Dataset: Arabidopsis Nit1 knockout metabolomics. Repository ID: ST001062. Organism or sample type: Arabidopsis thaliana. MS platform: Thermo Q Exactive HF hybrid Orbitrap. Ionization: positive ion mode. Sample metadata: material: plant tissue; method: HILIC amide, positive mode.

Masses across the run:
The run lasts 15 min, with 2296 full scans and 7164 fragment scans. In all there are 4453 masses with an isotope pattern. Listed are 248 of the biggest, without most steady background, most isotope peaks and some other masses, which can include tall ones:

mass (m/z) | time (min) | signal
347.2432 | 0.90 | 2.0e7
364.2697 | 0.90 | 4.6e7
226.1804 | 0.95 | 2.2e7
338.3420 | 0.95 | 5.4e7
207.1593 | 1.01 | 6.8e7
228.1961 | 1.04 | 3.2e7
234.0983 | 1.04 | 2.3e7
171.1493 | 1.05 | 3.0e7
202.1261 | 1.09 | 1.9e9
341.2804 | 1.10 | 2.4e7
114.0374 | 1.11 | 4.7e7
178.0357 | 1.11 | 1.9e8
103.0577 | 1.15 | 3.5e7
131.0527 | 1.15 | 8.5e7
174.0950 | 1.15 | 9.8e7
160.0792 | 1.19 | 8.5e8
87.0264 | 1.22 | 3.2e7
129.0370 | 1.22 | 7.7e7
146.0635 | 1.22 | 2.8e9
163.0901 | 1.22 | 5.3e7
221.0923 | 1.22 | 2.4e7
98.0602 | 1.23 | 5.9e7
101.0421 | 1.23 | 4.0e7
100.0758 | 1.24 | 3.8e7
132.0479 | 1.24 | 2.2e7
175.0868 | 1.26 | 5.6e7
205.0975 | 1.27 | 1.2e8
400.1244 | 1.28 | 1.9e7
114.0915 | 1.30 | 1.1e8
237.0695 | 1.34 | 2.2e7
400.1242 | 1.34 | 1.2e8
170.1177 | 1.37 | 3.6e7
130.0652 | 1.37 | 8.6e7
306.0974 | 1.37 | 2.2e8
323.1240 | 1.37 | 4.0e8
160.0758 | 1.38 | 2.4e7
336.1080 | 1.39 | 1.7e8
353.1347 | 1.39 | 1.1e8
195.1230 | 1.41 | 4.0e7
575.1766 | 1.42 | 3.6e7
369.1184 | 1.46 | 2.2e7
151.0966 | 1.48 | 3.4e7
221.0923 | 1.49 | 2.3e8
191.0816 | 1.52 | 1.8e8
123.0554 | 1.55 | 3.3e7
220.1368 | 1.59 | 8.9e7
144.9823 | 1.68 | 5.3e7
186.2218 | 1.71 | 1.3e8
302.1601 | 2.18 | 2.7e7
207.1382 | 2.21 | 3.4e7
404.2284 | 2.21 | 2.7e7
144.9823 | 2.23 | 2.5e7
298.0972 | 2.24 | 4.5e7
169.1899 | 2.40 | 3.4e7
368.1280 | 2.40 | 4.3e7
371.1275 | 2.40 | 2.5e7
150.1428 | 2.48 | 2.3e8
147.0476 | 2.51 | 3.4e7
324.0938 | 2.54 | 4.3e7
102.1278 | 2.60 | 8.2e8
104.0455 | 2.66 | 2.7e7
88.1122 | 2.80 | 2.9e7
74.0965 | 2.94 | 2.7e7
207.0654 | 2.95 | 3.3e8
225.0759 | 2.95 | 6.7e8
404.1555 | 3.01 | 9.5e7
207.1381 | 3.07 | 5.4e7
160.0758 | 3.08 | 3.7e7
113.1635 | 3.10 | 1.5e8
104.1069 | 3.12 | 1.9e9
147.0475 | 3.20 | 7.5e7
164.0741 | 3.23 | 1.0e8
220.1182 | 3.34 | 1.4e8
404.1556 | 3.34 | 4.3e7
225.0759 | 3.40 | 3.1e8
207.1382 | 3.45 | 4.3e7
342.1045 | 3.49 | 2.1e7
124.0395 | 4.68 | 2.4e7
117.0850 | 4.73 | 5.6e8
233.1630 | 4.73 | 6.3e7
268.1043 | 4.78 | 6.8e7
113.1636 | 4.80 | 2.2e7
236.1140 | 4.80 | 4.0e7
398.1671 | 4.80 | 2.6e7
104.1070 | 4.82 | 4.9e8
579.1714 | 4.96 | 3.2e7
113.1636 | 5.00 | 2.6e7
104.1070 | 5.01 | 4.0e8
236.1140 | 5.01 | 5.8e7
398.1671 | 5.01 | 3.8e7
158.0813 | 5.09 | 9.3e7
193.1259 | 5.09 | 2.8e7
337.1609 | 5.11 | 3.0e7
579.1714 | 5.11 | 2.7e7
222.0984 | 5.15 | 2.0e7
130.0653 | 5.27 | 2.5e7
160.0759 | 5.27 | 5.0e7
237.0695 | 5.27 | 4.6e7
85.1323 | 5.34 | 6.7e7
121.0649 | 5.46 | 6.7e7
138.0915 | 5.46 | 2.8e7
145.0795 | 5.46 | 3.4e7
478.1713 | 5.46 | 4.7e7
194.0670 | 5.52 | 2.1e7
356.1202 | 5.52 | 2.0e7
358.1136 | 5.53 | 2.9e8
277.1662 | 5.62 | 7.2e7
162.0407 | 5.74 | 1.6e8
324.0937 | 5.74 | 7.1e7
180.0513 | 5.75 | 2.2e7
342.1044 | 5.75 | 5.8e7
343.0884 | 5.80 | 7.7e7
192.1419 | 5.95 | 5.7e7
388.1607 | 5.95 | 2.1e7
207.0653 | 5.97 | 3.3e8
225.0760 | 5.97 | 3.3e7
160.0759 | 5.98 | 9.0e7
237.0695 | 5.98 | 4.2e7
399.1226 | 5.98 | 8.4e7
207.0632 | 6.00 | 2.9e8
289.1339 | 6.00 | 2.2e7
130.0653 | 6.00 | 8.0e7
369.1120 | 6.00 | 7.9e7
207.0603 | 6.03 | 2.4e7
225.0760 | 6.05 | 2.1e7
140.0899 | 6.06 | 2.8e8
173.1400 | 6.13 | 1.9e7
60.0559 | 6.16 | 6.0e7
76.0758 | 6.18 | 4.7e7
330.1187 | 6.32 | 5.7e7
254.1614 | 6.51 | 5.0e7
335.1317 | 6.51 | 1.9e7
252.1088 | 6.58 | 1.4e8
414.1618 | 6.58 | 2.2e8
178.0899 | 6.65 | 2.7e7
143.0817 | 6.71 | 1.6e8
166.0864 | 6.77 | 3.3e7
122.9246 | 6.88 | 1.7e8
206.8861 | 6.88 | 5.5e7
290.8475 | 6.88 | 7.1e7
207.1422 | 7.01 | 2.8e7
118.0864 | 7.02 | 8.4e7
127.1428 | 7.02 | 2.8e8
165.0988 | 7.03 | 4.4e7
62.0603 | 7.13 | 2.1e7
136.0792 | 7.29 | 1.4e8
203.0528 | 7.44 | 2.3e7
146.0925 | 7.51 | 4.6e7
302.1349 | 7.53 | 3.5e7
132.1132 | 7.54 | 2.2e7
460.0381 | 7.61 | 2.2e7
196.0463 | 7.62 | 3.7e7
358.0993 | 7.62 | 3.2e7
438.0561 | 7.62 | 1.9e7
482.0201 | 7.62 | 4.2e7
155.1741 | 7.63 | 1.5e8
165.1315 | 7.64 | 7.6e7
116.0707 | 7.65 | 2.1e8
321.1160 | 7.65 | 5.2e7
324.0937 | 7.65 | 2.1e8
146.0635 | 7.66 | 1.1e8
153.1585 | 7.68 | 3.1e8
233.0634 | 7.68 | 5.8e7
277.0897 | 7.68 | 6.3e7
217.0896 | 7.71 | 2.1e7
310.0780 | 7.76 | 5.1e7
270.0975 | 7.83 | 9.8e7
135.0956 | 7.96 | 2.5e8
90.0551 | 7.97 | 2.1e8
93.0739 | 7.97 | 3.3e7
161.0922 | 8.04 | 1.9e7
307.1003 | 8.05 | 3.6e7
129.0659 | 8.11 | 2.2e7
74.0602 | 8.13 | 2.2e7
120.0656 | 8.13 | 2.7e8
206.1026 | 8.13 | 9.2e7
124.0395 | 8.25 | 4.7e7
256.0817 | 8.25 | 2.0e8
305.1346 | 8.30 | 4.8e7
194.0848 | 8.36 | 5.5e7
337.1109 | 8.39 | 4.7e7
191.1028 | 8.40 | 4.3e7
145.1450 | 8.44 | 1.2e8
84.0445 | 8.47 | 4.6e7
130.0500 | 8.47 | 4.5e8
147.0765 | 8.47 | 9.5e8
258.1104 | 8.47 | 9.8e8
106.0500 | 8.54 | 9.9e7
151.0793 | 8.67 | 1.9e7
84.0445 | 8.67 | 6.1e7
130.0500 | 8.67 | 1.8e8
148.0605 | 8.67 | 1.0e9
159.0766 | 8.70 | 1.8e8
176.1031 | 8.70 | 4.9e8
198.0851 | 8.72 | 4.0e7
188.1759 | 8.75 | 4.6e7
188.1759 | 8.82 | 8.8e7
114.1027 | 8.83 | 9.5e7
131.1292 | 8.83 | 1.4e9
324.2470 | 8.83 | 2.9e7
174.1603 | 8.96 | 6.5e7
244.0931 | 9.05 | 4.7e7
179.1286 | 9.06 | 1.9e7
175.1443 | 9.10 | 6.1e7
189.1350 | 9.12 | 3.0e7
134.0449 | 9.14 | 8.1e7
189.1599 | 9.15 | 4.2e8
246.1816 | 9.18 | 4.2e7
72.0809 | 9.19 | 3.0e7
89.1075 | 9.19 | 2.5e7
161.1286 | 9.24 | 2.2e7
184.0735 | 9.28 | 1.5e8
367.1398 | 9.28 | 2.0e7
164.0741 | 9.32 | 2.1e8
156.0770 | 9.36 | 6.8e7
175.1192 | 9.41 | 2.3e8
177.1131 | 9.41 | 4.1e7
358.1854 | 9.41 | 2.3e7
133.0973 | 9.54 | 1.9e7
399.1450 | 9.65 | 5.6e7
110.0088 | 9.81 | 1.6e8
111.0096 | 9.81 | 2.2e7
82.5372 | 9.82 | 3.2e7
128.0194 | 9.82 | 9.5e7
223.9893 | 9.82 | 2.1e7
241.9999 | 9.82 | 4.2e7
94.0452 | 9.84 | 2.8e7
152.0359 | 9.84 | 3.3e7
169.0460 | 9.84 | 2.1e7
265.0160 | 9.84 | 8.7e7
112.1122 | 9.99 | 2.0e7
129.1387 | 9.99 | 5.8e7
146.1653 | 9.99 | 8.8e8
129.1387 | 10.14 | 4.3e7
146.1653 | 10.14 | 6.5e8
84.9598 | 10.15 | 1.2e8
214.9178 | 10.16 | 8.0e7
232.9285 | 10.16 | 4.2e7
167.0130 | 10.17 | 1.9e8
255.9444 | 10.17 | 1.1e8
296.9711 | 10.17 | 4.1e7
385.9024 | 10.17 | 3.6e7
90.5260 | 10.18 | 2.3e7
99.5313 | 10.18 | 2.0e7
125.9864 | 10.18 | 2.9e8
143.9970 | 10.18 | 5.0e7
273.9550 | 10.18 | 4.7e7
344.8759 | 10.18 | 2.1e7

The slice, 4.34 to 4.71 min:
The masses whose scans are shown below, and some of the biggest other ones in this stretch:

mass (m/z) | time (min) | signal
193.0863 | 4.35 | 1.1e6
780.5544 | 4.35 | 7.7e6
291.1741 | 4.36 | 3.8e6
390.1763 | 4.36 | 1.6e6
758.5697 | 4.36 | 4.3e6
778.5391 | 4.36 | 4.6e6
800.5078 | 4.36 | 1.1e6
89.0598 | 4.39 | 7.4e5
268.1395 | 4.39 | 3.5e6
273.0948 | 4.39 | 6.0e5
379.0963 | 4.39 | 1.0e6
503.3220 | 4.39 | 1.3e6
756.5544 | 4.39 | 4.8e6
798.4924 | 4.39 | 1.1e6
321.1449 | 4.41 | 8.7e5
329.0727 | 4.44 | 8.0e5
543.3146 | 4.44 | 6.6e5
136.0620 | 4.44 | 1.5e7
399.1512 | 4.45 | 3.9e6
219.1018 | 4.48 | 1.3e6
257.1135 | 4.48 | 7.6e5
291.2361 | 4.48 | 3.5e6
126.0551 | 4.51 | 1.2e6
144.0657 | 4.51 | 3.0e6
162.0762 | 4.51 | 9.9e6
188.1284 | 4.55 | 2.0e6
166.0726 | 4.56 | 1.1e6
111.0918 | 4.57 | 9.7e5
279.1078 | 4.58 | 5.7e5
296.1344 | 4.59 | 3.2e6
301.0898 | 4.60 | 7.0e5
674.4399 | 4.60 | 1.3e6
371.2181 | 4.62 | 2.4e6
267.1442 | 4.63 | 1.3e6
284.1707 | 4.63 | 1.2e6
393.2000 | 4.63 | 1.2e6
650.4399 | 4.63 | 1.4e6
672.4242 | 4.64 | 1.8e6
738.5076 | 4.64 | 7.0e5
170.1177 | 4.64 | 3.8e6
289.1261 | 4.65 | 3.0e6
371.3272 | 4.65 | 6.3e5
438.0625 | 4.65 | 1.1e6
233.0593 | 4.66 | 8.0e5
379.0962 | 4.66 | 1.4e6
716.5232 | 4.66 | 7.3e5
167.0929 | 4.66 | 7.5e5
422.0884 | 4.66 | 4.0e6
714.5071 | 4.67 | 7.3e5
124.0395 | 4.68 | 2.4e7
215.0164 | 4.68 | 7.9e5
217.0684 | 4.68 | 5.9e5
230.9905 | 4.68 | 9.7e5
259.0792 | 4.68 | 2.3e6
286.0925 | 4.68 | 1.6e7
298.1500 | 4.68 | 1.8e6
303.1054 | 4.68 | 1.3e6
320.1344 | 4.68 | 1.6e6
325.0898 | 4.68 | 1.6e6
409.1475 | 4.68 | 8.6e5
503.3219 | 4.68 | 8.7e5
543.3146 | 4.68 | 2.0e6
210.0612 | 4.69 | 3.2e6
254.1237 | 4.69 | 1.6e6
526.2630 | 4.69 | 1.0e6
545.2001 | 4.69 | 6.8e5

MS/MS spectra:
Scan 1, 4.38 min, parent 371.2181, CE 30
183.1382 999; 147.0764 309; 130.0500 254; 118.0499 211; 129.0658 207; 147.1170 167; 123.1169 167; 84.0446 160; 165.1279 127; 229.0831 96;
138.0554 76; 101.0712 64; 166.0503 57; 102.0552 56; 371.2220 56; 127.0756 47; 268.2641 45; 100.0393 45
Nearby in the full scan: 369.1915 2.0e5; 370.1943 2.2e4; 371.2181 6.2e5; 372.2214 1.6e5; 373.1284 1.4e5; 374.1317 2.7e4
Likely formula C18H30N2O6 ([M+H]+, ion C18H31N2O6+). Class: Carboxylic acids and derivatives.
Fragment ions:
- 84.0446 C4H6NO+
- 100.0393 C4H6NO2+
- 101.0712 C4H9N2O+
- 102.0552 C4H8NO2+
- 118.0499 C4H8NO3+
- 123.1169 C9H15+
- 127.0756 C7H11O2+
- 129.0658 C5H9N2O2+
- 130.0500 C5H8NO3+
- 138.0554 C7H8NO2+
- 147.0764 C5H11N2O3+
- 147.1170 C11H15+
- 165.1279 C11H17O+
- 166.0503 C8H8NO3+
- 183.1382 C11H19O2+
- 229.0831 C9H13N2O5+
- 371.2220 C18H31N2O6+ (precursor)

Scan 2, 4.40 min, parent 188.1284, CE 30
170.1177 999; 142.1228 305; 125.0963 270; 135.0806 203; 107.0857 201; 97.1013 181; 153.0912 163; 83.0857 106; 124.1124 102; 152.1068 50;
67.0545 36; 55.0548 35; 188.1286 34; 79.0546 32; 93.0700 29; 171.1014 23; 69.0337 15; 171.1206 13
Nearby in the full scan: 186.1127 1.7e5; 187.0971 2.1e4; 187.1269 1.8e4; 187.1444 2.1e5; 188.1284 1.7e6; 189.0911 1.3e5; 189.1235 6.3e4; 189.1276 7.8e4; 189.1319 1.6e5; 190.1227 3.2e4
Level 3: related to the [M+H]+ ion of Azelaic acid, O=C(O)CCCCCCCC(=O)O, with +HN -O (-0.9840 Da). Likely C9H17NO3, observed as [M+H]+. The scaffold is a hypothesis.
Fragment ions:
- 55.0548 C4H7+
- 67.0545 C5H7+
- 79.0546 C6H7+
- 83.0857 C6H11+
- 93.0700 C7H9+
- 97.1013 C7H13+ (loss of C2H5NO3)
- 107.0857 C8H11+
- 124.1124 C8H14N+ (loss of CH2O2 + H2O)
- 125.0963 C8H13O+ (loss of CH5NO2)
- 135.0806 C9H11O+ (loss of 2 H2O + NH3)
- 142.1228 C8H16NO+ (loss of CH2O2)
- 152.1068 C9H14NO+ (loss of 2 H2O)
- 153.0912 C9H13O2+ (loss of H2O + NH3)
- 170.1177 C9H16NO2+ (loss of H2O)
- 171.1014 C9H15O3+ (loss of NH3)
- 188.1286 C9H18NO3+ (precursor)

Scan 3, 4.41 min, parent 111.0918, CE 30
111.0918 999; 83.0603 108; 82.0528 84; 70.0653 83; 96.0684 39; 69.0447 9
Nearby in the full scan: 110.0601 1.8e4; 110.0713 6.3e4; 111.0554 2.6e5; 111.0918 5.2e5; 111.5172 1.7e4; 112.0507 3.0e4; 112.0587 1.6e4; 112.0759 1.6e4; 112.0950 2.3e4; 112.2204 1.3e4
Composition C6H11N2+; not identified further.
Fragment ions:
- 69.0447 C3H5N2+ (loss of C3H6)
- 70.0653 C4H8N+ (loss of C2H3N)
- 83.0603 C4H7N2+ (loss of C2H4)
- 111.0918 C6H11N2+ (precursor)

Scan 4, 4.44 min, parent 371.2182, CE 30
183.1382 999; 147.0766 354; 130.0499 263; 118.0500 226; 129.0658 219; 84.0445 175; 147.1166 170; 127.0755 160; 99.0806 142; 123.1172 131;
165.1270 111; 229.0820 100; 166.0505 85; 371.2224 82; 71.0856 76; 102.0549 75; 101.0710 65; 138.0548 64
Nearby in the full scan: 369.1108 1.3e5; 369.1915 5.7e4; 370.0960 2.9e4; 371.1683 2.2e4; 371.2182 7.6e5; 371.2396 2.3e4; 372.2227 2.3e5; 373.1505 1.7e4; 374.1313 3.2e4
Likely formula C18H30N2O6 ([M+H]+, ion C18H31N2O6+).
Fragment ions:
- 71.0856 C5H11+
- 84.0445 C4H6NO+
- 99.0806 C6H11O+
- 101.0710 C4H9N2O+
- 102.0549 C4H8NO2+
- 118.0500 C4H8NO3+
- 123.1172 C9H15+
- 127.0755 C7H11O2+
- 129.0658 C5H9N2O2+
- 130.0499 C5H8NO3+
- 138.0548 C7H8NO2+
- 147.0766 C5H11N2O3+
- 147.1166 C11H15+
- 165.1270 C11H17O+
- 166.0505 C8H8NO3+
- 183.1382 C11H19O2+
- 229.0820 C9H13N2O5+
- 371.2224 C18H31N2O6+ (precursor)

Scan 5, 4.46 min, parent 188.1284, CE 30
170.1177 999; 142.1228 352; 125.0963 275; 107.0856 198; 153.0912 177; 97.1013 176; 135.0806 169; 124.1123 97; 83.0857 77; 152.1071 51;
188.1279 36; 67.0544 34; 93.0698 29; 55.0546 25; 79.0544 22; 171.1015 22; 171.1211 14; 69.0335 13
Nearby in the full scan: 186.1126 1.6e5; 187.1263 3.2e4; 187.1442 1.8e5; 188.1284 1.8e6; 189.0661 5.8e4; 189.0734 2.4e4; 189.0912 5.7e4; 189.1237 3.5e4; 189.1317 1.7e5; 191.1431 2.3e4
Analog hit: Azelaic acid | O=C(O)CCCCCCCC(=O)O | [M+H]+ | delta -0.9840 | +HN -O. Ion C9H18NO3+, neutral C9H17NO3. Treat the relationship as a lead only.
Fragment ions:
- 55.0546 C4H7+
- 67.0544 C5H7+
- 79.0544 C6H7+
- 83.0857 C6H11+
- 93.0698 C7H9+
- 97.1013 C7H13+ (loss of C2H5NO3)
- 107.0856 C8H11+
- 124.1123 C8H14N+ (loss of CH2O2 + H2O)
- 125.0963 C8H13O+ (loss of CH5NO2)
- 135.0806 C9H11O+ (loss of 2 H2O + NH3)
- 142.1228 C8H16NO+ (loss of CH2O2)
- 152.1071 C9H14NO+ (loss of 2 H2O)
- 153.0912 C9H13O2+ (loss of H2O + NH3)
- 170.1177 C9H16NO2+ (loss of H2O)
- 171.1015 C9H15O3+ (loss of NH3)
- 188.1279 C9H18NO3+ (precursor)

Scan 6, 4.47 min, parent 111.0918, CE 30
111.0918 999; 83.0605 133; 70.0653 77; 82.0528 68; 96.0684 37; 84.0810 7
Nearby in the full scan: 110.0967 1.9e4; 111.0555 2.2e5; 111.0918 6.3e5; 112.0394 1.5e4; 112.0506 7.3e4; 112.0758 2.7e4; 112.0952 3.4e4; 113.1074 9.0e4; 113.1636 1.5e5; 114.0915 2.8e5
Composition C6H11N2+; not identified further.
Fragment ions:
- 70.0653 C4H8N+ (loss of C2H3N)
- 83.0605 C4H7N2+ (loss of C2H4)
- 84.0810 C5H10N+ (loss of HCN)
- 111.0918 C6H11N2+ (precursor)

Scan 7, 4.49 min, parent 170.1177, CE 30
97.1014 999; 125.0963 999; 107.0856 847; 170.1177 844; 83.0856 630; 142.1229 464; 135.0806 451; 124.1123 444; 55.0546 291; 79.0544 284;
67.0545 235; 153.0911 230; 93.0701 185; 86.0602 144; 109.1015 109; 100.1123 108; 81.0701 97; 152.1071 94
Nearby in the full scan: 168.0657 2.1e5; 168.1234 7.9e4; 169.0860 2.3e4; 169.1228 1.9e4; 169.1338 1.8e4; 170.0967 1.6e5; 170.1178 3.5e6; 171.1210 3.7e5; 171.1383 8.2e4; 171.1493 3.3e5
Composition C9H16NO2+; not identified further.
Fragment ions:
- 55.0546 C4H7+
- 67.0545 C5H7+
- 79.0544 C6H7+ (loss of C3H9NO2)
- 81.0701 C6H9+ (loss of C3H7NO2)
- 83.0856 C6H11+ (loss of C3H5NO2)
- 86.0602 C4H8NO+ (loss of C5H8O)
- 93.0701 C7H9+ (loss of C2H7NO2)
- 97.1014 C7H13+ (loss of C2H3NO2)
- 100.1123 C6H14N+ (loss of C3H2O2)
- 107.0856 C8H11+ (loss of CH5NO2)
- 109.1015 C8H13+ (loss of CH3NO2)
- 124.1123 C8H14N+ (loss of CH2O2)
- 125.0963 C8H13O+ (loss of CH3NO)
- 135.0806 C9H11O+ (loss of H2O + NH3)
- 142.1229 C8H16NO+ (loss of CO)
- 152.1071 C9H14NO+ (loss of H2O)
- 153.0911 C9H13O2+ (loss of NH3)
- 170.1177 C9H16NO2+ (precursor)

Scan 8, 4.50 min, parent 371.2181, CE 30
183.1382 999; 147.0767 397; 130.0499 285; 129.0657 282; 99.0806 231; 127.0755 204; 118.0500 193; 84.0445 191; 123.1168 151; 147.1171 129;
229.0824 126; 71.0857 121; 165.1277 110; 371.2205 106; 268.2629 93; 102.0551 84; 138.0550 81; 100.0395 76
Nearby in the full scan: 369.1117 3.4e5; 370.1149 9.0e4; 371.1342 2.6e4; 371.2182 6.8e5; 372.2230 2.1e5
Likely formula C18H30N2O6 ([M+H]+, ion C18H31N2O6+). Class: Carboxylic acids and derivatives.
Fragment ions:
- 71.0857 C5H11+
- 84.0445 C4H6NO+
- 99.0806 C6H11O+
- 100.0395 C4H6NO2+
- 102.0551 C4H8NO2+
- 118.0500 C4H8NO3+
- 123.1168 C9H15+
- 127.0755 C7H11O2+
- 129.0657 C5H9N2O2+
- 130.0499 C5H8NO3+
- 138.0550 C7H8NO2+
- 147.0767 C5H11N2O3+
- 147.1171 C11H15+
- 165.1277 C11H17O+
- 183.1382 C11H19O2+
- 229.0824 C9H13N2O5+
- 371.2205 C18H31N2O6+ (precursor)

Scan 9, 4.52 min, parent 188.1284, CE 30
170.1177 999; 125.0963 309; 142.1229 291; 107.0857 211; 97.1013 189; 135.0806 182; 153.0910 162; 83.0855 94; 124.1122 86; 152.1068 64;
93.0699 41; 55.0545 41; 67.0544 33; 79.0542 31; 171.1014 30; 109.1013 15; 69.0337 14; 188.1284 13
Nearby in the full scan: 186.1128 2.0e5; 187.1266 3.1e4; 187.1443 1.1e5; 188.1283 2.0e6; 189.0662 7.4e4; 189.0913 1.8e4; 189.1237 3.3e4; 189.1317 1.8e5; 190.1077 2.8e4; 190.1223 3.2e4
Likely formula C9H17NO3 ([M+H]+, ion C9H18NO3+). Class: Fatty Acyls.
Ranked candidates for C9H17NO3 [M+H]+:
- 9-amino-9-oxononanoic acid, NC(=O)CCCCCCCC(=O)O 35%
- 8-amino-7-oxononanoic acid, CC(N)C(=O)CCCCCC(=O)O 7%
- 8-amino-2-methyl-8-oxooctanoic acid, CC(CCCCCC(N)=O)C(=O)O 5%
- none of these 53%
Fragment ions:
- 55.0545 C4H7+
- 83.0855 C6H11+
- 93.0699 C7H9+
- 97.1013 C7H13+ (loss of C2H5NO3)
- 107.0857 C8H11+
- 124.1122 C8H14N+ (loss of CH2O2 + H2O)
- 125.0963 C8H13O+ (loss of CH5NO2)
- 135.0806 C9H11O+ (loss of 2 H2O + NH3)
- 142.1229 C8H16NO+ (loss of CH2O2)
- 152.1068 C9H14NO+ (loss of 2 H2O)
- 153.0910 C9H13O2+ (loss of H2O + NH3)
- 170.1177 C9H16NO2+ (loss of H2O)
- 188.1284 C9H18NO3+ (precursor)

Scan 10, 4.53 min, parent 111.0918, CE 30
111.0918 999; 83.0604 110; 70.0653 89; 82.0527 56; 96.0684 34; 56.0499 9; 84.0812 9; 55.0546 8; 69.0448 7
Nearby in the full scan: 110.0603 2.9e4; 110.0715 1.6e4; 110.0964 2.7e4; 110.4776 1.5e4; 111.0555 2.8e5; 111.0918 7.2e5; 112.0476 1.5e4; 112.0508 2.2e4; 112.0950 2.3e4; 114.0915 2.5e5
Composition C6H11N2+; not identified further.
Fragment ions:
- 55.0546 C4H7+ (loss of C2H4N2)
- 56.0499 C3H6N+ (loss of C3H5N)
- 69.0448 C3H5N2+ (loss of C3H6)
- 70.0653 C4H8N+ (loss of C2H3N)
- 83.0604 C4H7N2+ (loss of C2H4)
- 84.0812 C5H10N+ (loss of HCN)
- 111.0918 C6H11N2+ (precursor)

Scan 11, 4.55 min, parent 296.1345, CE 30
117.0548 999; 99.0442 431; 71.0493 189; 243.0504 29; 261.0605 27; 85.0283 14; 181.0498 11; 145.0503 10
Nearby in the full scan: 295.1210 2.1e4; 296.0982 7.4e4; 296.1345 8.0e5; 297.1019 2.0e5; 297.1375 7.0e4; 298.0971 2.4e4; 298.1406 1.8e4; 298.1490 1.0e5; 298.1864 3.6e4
Composition C11H22NO8+; not identified further.
Fragment ions:
- 71.0493 C4H7O+
- 99.0442 C5H7O2+
- 117.0548 C5H9O3+

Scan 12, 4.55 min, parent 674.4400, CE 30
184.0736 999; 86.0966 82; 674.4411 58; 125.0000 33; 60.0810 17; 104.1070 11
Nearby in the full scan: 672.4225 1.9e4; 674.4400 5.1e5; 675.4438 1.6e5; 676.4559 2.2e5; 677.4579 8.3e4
Best ion formula, uncertain: C35H65NO9P+. Class: Glycerophospholipids.
Fragment ions:
- 86.0966 C5H12N+
- 184.0736 C5H15NO4P+
- 674.4411 C35H65NO9P+ (precursor)

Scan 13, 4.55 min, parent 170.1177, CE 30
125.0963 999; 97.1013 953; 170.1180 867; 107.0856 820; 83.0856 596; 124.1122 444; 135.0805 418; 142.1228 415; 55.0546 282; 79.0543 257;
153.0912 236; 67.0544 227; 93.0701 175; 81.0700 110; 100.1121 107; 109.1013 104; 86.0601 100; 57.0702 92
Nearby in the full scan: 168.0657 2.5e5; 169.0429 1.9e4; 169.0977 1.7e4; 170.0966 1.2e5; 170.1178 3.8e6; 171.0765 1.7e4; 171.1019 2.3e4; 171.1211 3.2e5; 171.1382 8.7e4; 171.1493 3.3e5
Composition C9H16NO2+; not identified further.
Fragment ions:
- 55.0546 C4H7+
- 57.0702 C4H9+
- 67.0544 C5H7+
- 79.0543 C6H7+ (loss of C3H9NO2)
- 81.0700 C6H9+ (loss of C3H7NO2)
- 83.0856 C6H11+ (loss of C3H5NO2)
- 86.0601 C4H8NO+ (loss of C5H8O)
- 93.0701 C7H9+ (loss of C2H7NO2)
- 97.1013 C7H13+ (loss of C2H3NO2)
- 100.1121 C6H14N+ (loss of C3H2O2)
- 107.0856 C8H11+ (loss of CH5NO2)
- 109.1013 C8H13+ (loss of CH3NO2)
- 124.1122 C8H14N+ (loss of CH2O2)
- 125.0963 C8H13O+ (loss of CH3NO)
- 135.0805 C9H11O+ (loss of H2O + NH3)
- 142.1228 C8H16NO+ (loss of CO)
- 153.0912 C9H13O2+ (loss of NH3)
- 170.1180 C9H16NO2+ (precursor)

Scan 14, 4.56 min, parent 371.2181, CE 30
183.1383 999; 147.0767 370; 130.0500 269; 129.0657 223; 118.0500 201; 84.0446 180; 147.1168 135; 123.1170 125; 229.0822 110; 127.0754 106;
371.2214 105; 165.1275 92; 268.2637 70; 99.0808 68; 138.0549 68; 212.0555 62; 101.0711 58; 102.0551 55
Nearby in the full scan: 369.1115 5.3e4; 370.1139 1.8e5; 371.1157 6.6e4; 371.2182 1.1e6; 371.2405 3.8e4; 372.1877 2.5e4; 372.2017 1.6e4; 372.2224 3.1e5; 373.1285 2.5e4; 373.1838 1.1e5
Likely formula C18H30N2O6 ([M+H]+, ion C18H31N2O6+). Class: Carboxylic acids and derivatives.
Fragment ions:
- 84.0446 C4H6NO+
- 99.0808 C6H11O+
- 101.0711 C4H9N2O+
- 102.0551 C4H8NO2+
- 118.0500 C4H8NO3+
- 123.1170 C9H15+
- 127.0754 C7H11O2+
- 129.0657 C5H9N2O2+
- 130.0500 C5H8NO3+
- 138.0549 C7H8NO2+
- 147.0767 C5H11N2O3+
- 147.1168 C11H15+
- 165.1275 C11H17O+
- 183.1383 C11H19O2+
- 212.0555 C9H10NO5+
- 229.0822 C9H13N2O5+
- 371.2214 C18H31N2O6+ (precursor)

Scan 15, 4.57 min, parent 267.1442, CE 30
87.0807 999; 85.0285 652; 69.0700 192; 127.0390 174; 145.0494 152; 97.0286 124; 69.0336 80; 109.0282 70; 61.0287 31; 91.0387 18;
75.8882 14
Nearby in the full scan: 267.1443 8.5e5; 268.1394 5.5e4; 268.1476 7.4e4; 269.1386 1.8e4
Likely formula C11H22O7 ([M+H]+, ion C11H23O7+). Class: Fatty Acyls.
Ranked candidates for C11H22O7 [M+H]+:
- 2-(hydroxymethyl)-6-(4-hydroxypentoxy)oxane-3,4,5-triol, CC(O)CCCOC1OC(CO)C(O)C(O)C1O 15%
- CC(CCO)COC1OC(CO)C(O)C(O)C1O (in silico) 3%
- none of these 82%
Fragment ions:
- 69.0336 C4H5O+
- 69.0700 C5H9+
- 85.0285 C4H5O2+
- 87.0807 C5H11O+
- 97.0286 C5H5O2+
- 109.0282 C6H5O2+
- 127.0390 C6H7O3+
- 145.0494 C6H9O4+

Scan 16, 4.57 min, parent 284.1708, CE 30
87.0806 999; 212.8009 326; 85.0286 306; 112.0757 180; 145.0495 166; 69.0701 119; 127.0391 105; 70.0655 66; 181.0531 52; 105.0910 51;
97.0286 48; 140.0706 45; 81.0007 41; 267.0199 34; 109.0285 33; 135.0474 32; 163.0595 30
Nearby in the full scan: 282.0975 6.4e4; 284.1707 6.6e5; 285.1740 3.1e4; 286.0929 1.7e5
Comes out with scan 15, and the two masses fit one molecule, C11H22O7, as [M+H]+ there and [M+NH4]+ here. So this ion is probably C11H26NO7+.
Fragment ions:
- 69.0701 C5H9+
- 85.0286 C4H5O2+
- 87.0806 C5H11O+
- 97.0286 C5H5O2+
- 105.0910 C5H13O2+
- 127.0391 C6H7O3+
- 145.0495 C6H9O4+

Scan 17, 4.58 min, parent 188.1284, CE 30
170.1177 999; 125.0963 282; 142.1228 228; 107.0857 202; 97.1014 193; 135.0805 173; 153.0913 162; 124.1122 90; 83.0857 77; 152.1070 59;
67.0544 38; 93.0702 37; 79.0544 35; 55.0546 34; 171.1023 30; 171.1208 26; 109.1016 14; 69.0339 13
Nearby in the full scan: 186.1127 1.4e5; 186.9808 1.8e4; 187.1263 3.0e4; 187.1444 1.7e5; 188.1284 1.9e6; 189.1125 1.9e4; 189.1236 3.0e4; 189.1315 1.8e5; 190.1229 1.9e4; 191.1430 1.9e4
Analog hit: Azelaic acid | O=C(O)CCCCCCCC(=O)O | [M+H]+ | delta -0.9840 | +HN -O. So [M+H]+ of C9H17NO3. Likely change: O replaced by NH (such as acid to amide). The link is tentative.
Fragment ions:
- 55.0546 C4H7+
- 67.0544 C5H7+
- 79.0544 C6H7+
- 83.0857 C6H11+
- 93.0702 C7H9+
- 97.1014 C7H13+ (loss of C2H5NO3)
- 107.0857 C8H11+
- 109.1016 C8H13+ (loss of CH5NO3)
- 124.1122 C8H14N+ (loss of CH2O2 + H2O)
- 125.0963 C8H13O+ (loss of CH5NO2)
- 135.0805 C9H11O+ (loss of 2 H2O + NH3)
- 142.1228 C8H16NO+ (loss of CH2O2)
- 152.1070 C9H14NO+ (loss of 2 H2O)
- 153.0913 C9H13O2+ (loss of H2O + NH3)
- 170.1177 C9H16NO2+ (loss of H2O)
- 171.1023 C9H15O3+ (loss of NH3)

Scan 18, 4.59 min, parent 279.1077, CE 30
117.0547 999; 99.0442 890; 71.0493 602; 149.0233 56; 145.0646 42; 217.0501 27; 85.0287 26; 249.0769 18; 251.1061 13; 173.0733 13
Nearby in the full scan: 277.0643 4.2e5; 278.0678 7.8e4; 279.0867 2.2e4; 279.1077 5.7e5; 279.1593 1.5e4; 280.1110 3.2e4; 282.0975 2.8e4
Elutes with scan 11, and together they fit one molecule, C11H18O8, as [M+NH4]+ there and [M+H]+ here. So this ion is probably C11H19O8+.
Ranked candidates for C11H18O8 [M+H]+:
- CC(=O)CCC(=O)OC1OC(CO)C(O)C(O)C1O (in silico) 9%
- Tuliposide A, C=C(CCO)C(=O)OC1OC(CO)C(O)C(O)C1O 7%
- none of these 84%
Fragment ions:
- 71.0493 C4H7O+
- 99.0442 C5H7O2+
- 117.0547 C5H9O3+
- 145.0646 C10H9O+
- 149.0233 C8H5O3+

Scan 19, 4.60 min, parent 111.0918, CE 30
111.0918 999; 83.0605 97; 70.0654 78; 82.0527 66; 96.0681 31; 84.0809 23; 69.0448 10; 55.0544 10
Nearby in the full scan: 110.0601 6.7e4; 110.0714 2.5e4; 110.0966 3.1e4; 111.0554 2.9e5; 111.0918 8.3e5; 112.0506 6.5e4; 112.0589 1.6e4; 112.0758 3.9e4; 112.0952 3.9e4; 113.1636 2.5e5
Composition C6H11N2+; not identified further.
Fragment ions:
- 55.0544 C4H7+ (loss of C2H4N2)
- 69.0448 C3H5N2+ (loss of C3H6)
- 70.0654 C4H8N+ (loss of C2H3N)
- 83.0605 C4H7N2+ (loss of C2H4)
- 84.0809 C5H10N+ (loss of HCN)
- 111.0918 C6H11N2+ (precursor)

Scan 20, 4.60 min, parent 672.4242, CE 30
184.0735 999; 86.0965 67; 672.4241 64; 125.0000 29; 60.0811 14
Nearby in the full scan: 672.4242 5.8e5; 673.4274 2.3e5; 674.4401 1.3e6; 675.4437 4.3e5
Composition C35H63NO9P+; not identified further. Class: Glycerophospholipids.
Fragment ions:
- 86.0965 C5H12N+
- 184.0735 C5H15NO4P+
- 672.4241 C35H63NO9P+ (precursor)

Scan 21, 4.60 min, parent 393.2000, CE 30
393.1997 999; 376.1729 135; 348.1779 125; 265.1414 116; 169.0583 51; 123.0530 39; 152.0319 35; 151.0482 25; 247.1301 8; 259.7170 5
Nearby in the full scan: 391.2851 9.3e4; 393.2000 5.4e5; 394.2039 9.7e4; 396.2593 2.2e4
This mass peaks at the same time as that of scan 1, and the two masses fit one molecule, C18H30N2O6, as [M+H]+ there and [M+Na]+ here. So this ion is probably C18H30N2NaO6+.
Fragment ions:
- 123.0530 C4H8N2NaO+
- 151.0482 C5H8N2NaO2+
- 152.0319 C5H7NNaO3+
- 169.0583 C5H10N2NaO3+
- 265.1414 C13H22NaO4+
- 348.1779 C17H27NNaO5+ (loss of CH3NO)
- 376.1729 C18H27NNaO6+ (loss of NH3)
- 393.1997 C18H30N2NaO6+ (precursor)

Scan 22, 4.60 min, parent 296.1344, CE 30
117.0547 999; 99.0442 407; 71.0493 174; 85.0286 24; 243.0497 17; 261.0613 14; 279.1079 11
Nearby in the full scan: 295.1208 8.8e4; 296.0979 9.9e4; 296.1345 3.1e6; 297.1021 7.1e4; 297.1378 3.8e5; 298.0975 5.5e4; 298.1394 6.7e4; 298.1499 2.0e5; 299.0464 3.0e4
Comes out with scan 18, and the two masses fit one molecule, C11H18O8, as [M+H]+ there and [M+NH4]+ here. So this ion is probably C11H22NO8+.
Fragment ions:
- 71.0493 C4H7O+
- 99.0442 C5H7O2+
- 117.0547 C5H9O3+

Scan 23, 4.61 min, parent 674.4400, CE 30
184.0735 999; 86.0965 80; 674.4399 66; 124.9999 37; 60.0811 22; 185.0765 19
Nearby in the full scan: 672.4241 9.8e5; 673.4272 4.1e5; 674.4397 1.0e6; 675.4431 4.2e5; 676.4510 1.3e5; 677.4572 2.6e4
Best ion formula, uncertain: C35H65NO9P+. Class: Glycerophospholipids.
Fragment ions:
- 86.0965 C5H12N+
- 184.0735 C5H15NO4P+
- 674.4399 C35H65NO9P+ (precursor)

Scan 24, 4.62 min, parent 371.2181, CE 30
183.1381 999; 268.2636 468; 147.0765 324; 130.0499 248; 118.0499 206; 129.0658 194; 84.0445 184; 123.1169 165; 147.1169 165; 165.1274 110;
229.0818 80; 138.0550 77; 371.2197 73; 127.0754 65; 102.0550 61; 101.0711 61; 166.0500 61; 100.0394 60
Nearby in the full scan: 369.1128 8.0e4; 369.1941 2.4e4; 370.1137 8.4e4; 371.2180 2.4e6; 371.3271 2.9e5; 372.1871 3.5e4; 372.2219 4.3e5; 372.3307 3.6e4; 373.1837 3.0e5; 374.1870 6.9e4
Likely formula C18H30N2O6 ([M+H]+, ion C18H31N2O6+). Class: Carboxylic acids and derivatives.
Fragment ions:
- 84.0445 C4H6NO+
- 100.0394 C4H6NO2+
- 101.0711 C4H9N2O+
- 102.0550 C4H8NO2+
- 118.0499 C4H8NO3+
- 123.1169 C9H15+
- 127.0754 C7H11O2+
- 129.0658 C5H9N2O2+
- 130.0499 C5H8NO3+
- 138.0550 C7H8NO2+
- 147.0765 C5H11N2O3+
- 147.1169 C11H15+
- 165.1274 C11H17O+
- 166.0500 C8H8NO3+
- 183.1381 C11H19O2+
- 229.0818 C9H13N2O5+
- 371.2197 C18H31N2O6+ (precursor)

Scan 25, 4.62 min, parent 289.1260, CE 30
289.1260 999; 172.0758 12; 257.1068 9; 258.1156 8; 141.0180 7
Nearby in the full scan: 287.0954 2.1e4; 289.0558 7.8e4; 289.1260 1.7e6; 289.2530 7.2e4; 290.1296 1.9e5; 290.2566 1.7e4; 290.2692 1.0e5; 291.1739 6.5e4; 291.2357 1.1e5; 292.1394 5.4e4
Appears at about the same time as scan 15, and together they fit one molecule, C11H22O7, as [M+H]+ there and [M+Na]+ here. So this ion is probably C11H22NaO7+.

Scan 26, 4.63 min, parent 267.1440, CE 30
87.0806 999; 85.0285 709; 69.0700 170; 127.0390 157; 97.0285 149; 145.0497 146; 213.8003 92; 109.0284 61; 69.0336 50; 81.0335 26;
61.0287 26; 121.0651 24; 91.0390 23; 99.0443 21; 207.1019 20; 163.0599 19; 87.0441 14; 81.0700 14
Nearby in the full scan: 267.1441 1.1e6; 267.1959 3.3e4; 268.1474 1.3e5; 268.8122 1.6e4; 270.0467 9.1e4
Likely formula C11H22O7 ([M+H]+, ion C11H23O7+).
Ranked candidates for C11H22O7 [M+H]+:
- 2-(hydroxymethyl)-6-(4-hydroxypentoxy)oxane-3,4,5-triol, CC(O)CCCOC1OC(CO)C(O)C(O)C1O 15%
- CC(CCO)COC1OC(CO)C(O)C(O)C1O (in silico) 3%
- none of these 82%
Fragment ions:
- 69.0336 C4H5O+
- 69.0700 C5H9+
- 85.0285 C4H5O2+
- 87.0806 C5H11O+
- 97.0285 C5H5O2+
- 109.0284 C6H5O2+
- 127.0390 C6H7O3+
- 145.0497 C6H9O4+

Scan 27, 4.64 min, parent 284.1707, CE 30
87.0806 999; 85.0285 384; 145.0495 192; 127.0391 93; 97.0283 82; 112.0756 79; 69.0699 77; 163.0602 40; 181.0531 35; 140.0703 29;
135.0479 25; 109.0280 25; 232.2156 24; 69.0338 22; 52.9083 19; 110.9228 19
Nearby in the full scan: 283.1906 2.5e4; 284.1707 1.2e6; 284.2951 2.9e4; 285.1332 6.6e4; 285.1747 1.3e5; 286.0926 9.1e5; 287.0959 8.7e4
Comes out with scan 15, and the two masses fit one molecule, C11H22O7, as [M+H]+ there and [M+NH4]+ here. The ion is then C11H26NO7+.
Fragment ions:
- 69.0699 C5H9+
- 85.0285 C4H5O2+
- 87.0806 C5H11O+
- 97.0283 C5H5O2+
- 127.0391 C6H7O3+
- 145.0495 C6H9O4+

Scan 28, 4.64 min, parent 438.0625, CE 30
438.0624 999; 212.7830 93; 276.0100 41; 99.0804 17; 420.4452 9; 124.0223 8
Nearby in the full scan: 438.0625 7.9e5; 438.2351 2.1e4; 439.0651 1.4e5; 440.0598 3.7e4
Composition C17H21KNO8S+; not identified further. This ion alone may not settle the call.

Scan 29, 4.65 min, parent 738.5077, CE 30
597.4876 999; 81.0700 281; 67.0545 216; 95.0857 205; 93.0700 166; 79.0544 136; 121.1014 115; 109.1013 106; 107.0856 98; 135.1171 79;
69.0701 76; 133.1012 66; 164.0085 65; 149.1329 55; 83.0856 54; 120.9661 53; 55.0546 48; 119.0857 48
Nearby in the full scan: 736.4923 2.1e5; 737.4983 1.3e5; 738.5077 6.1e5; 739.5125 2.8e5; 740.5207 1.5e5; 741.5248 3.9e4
Composition C41H73NO8P+; not identified further. Class: Glycerophospholipids.
Fragment ions:
- 55.0546 C4H7+
- 67.0545 C5H7+
- 69.0701 C5H9+
- 79.0544 C6H7+
- 81.0700 C6H9+
- 83.0856 C6H11+
- 93.0700 C7H9+
- 95.0857 C7H11+
- 107.0856 C8H11+
- 109.1013 C8H13+
- 119.0857 C9H11+
- 121.1014 C9H13+
- 133.1012 C10H13+
- 135.1171 C10H15+
- 149.1329 C11H17+
- 597.4876 C39H65O4+

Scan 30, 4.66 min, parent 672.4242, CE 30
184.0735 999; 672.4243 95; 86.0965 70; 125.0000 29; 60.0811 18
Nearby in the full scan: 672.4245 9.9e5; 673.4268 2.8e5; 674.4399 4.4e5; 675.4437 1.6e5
Composition C35H63NO9P+; not identified further.
Fragment ions:
- 86.0965 C5H12N+
- 184.0735 C5H15NO4P+
- 672.4243 C35H63NO9P+ (precursor)

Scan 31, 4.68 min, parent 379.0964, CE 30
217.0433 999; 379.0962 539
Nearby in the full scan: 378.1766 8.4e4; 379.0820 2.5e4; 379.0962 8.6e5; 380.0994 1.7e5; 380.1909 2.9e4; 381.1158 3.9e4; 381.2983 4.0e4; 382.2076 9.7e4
Best ion formula, uncertain: C17H19N2O6S+. A better scan would help confirm this.
Fragment ions:
- 217.0433 C11H9N2OS+
- 379.0962 C17H19N2O6S+ (precursor)

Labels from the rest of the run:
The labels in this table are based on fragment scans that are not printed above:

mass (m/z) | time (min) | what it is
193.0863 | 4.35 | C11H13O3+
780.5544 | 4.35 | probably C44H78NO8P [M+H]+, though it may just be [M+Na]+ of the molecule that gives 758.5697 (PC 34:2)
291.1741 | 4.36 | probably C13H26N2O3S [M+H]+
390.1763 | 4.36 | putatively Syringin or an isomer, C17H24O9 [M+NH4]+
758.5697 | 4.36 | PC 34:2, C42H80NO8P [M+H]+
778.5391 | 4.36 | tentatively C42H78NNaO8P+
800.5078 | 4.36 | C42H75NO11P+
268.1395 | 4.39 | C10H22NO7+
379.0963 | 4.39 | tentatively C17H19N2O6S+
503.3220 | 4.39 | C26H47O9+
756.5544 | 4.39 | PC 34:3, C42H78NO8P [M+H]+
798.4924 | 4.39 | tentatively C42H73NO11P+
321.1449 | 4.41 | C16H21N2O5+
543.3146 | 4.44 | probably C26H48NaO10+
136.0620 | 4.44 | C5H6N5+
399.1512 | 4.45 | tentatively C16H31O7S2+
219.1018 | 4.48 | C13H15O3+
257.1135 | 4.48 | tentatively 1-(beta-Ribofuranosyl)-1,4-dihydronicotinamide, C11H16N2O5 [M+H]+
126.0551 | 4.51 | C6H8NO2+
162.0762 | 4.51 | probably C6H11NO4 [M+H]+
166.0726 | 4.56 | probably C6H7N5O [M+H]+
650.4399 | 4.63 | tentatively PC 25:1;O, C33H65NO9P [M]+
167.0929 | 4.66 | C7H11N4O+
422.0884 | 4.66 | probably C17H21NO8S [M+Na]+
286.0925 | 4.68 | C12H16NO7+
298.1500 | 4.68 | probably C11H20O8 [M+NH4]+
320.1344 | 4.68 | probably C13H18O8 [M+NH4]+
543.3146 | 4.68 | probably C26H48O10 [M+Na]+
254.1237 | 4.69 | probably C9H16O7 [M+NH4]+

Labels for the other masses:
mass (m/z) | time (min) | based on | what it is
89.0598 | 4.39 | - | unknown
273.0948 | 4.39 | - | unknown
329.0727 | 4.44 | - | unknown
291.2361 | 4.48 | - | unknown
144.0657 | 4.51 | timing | probably [M+H-H2O]+ of the molecule that gives 162.0762 (C6H11NO4)
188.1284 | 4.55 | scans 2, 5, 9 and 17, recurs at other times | probably C9H17NO3 [M+H]+ (perhaps background, or a peak's tail)
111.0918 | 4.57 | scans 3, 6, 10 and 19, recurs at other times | C6H11N2+ (perhaps background, or a peak's tail)
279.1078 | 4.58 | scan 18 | probably C11H18O8 [M+H]+
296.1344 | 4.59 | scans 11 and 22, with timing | probably [M+NH4]+ of the molecule that gives 279.1078 (C11H18O8)
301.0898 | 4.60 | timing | probably [M+Na]+ of the molecule that gives 279.1078 (C11H18O8)
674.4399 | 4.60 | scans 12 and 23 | tentatively C35H65NO9P+
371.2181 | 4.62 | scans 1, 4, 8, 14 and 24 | probably C18H30N2O6 [M+H]+
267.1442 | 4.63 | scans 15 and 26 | probably C11H22O7 [M+H]+
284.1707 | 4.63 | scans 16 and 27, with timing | probably [M+NH4]+ of the molecule that gives 267.1442 (C11H22O7)
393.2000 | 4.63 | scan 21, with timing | probably [M+Na]+ of the molecule that gives 371.2181 (C18H30N2O6)
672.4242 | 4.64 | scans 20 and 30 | C35H63NO9P+
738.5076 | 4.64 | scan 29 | C41H73NO8P+
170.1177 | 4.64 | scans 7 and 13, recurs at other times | C9H16NO2+ (perhaps background, or a peak's tail)
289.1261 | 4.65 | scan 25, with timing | probably [M+Na]+ of the molecule that gives 267.1442 (C11H22O7)
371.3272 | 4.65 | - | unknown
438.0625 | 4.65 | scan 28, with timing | probably [M+K]+ of the molecule that gives 422.0884 (C17H21NO8S)
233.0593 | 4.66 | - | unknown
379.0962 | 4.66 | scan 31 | tentatively C17H19N2O6S+
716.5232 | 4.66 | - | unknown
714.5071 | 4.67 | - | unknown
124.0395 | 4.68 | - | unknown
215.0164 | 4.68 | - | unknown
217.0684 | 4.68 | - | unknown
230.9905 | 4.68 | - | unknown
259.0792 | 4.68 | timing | probably [M+Na]+ of the molecule that gives 254.1237 (C9H16O7)
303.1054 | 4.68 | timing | probably [M+Na]+ of the molecule that gives 298.1500 (C11H20O8)
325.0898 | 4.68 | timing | probably [M+Na]+ of the molecule that gives 320.1344 (C13H18O8)
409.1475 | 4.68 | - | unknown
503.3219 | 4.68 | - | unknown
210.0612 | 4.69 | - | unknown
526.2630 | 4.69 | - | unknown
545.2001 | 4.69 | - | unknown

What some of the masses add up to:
- At 4.51 min, 2 masses probably come from one molecule, C6H11NO4: 162.0762 [M+H]+ and 144.0657 [M+H-H2O]+.
- At 4.58 min, 3 masses probably come from one molecule, C11H18O8: 279.1078 [M+H]+, 301.0898 [M+Na]+ and 296.1344 [M+NH4]+.
- At 4.62 min, 2 masses probably come from one molecule, C18H30N2O6: 371.2181 [M+H]+ and 393.2000 [M+Na]+.
- At 4.63 min, 3 masses probably come from one molecule, C11H22O7: 267.1442 [M+H]+, 289.1261 [M+Na]+ and 284.1707 [M+NH4]+.
- At 4.66 min, 2 masses probably come from one molecule, C17H21NO8S: 422.0884 [M+Na]+ and 438.0625 [M+K]+.
- At 4.68 min, 2 masses probably come from one molecule, C11H20O8: 298.1500 [M+NH4]+ and 303.1054 [M+Na]+.
- At 4.68 min, 2 masses probably come from one molecule, C13H18O8: 320.1344 [M+NH4]+ and 325.0898 [M+Na]+.
- At 4.69 min, 2 masses probably come from one molecule, C9H16O7: 254.1237 [M+NH4]+ and 259.0792 [M+Na]+.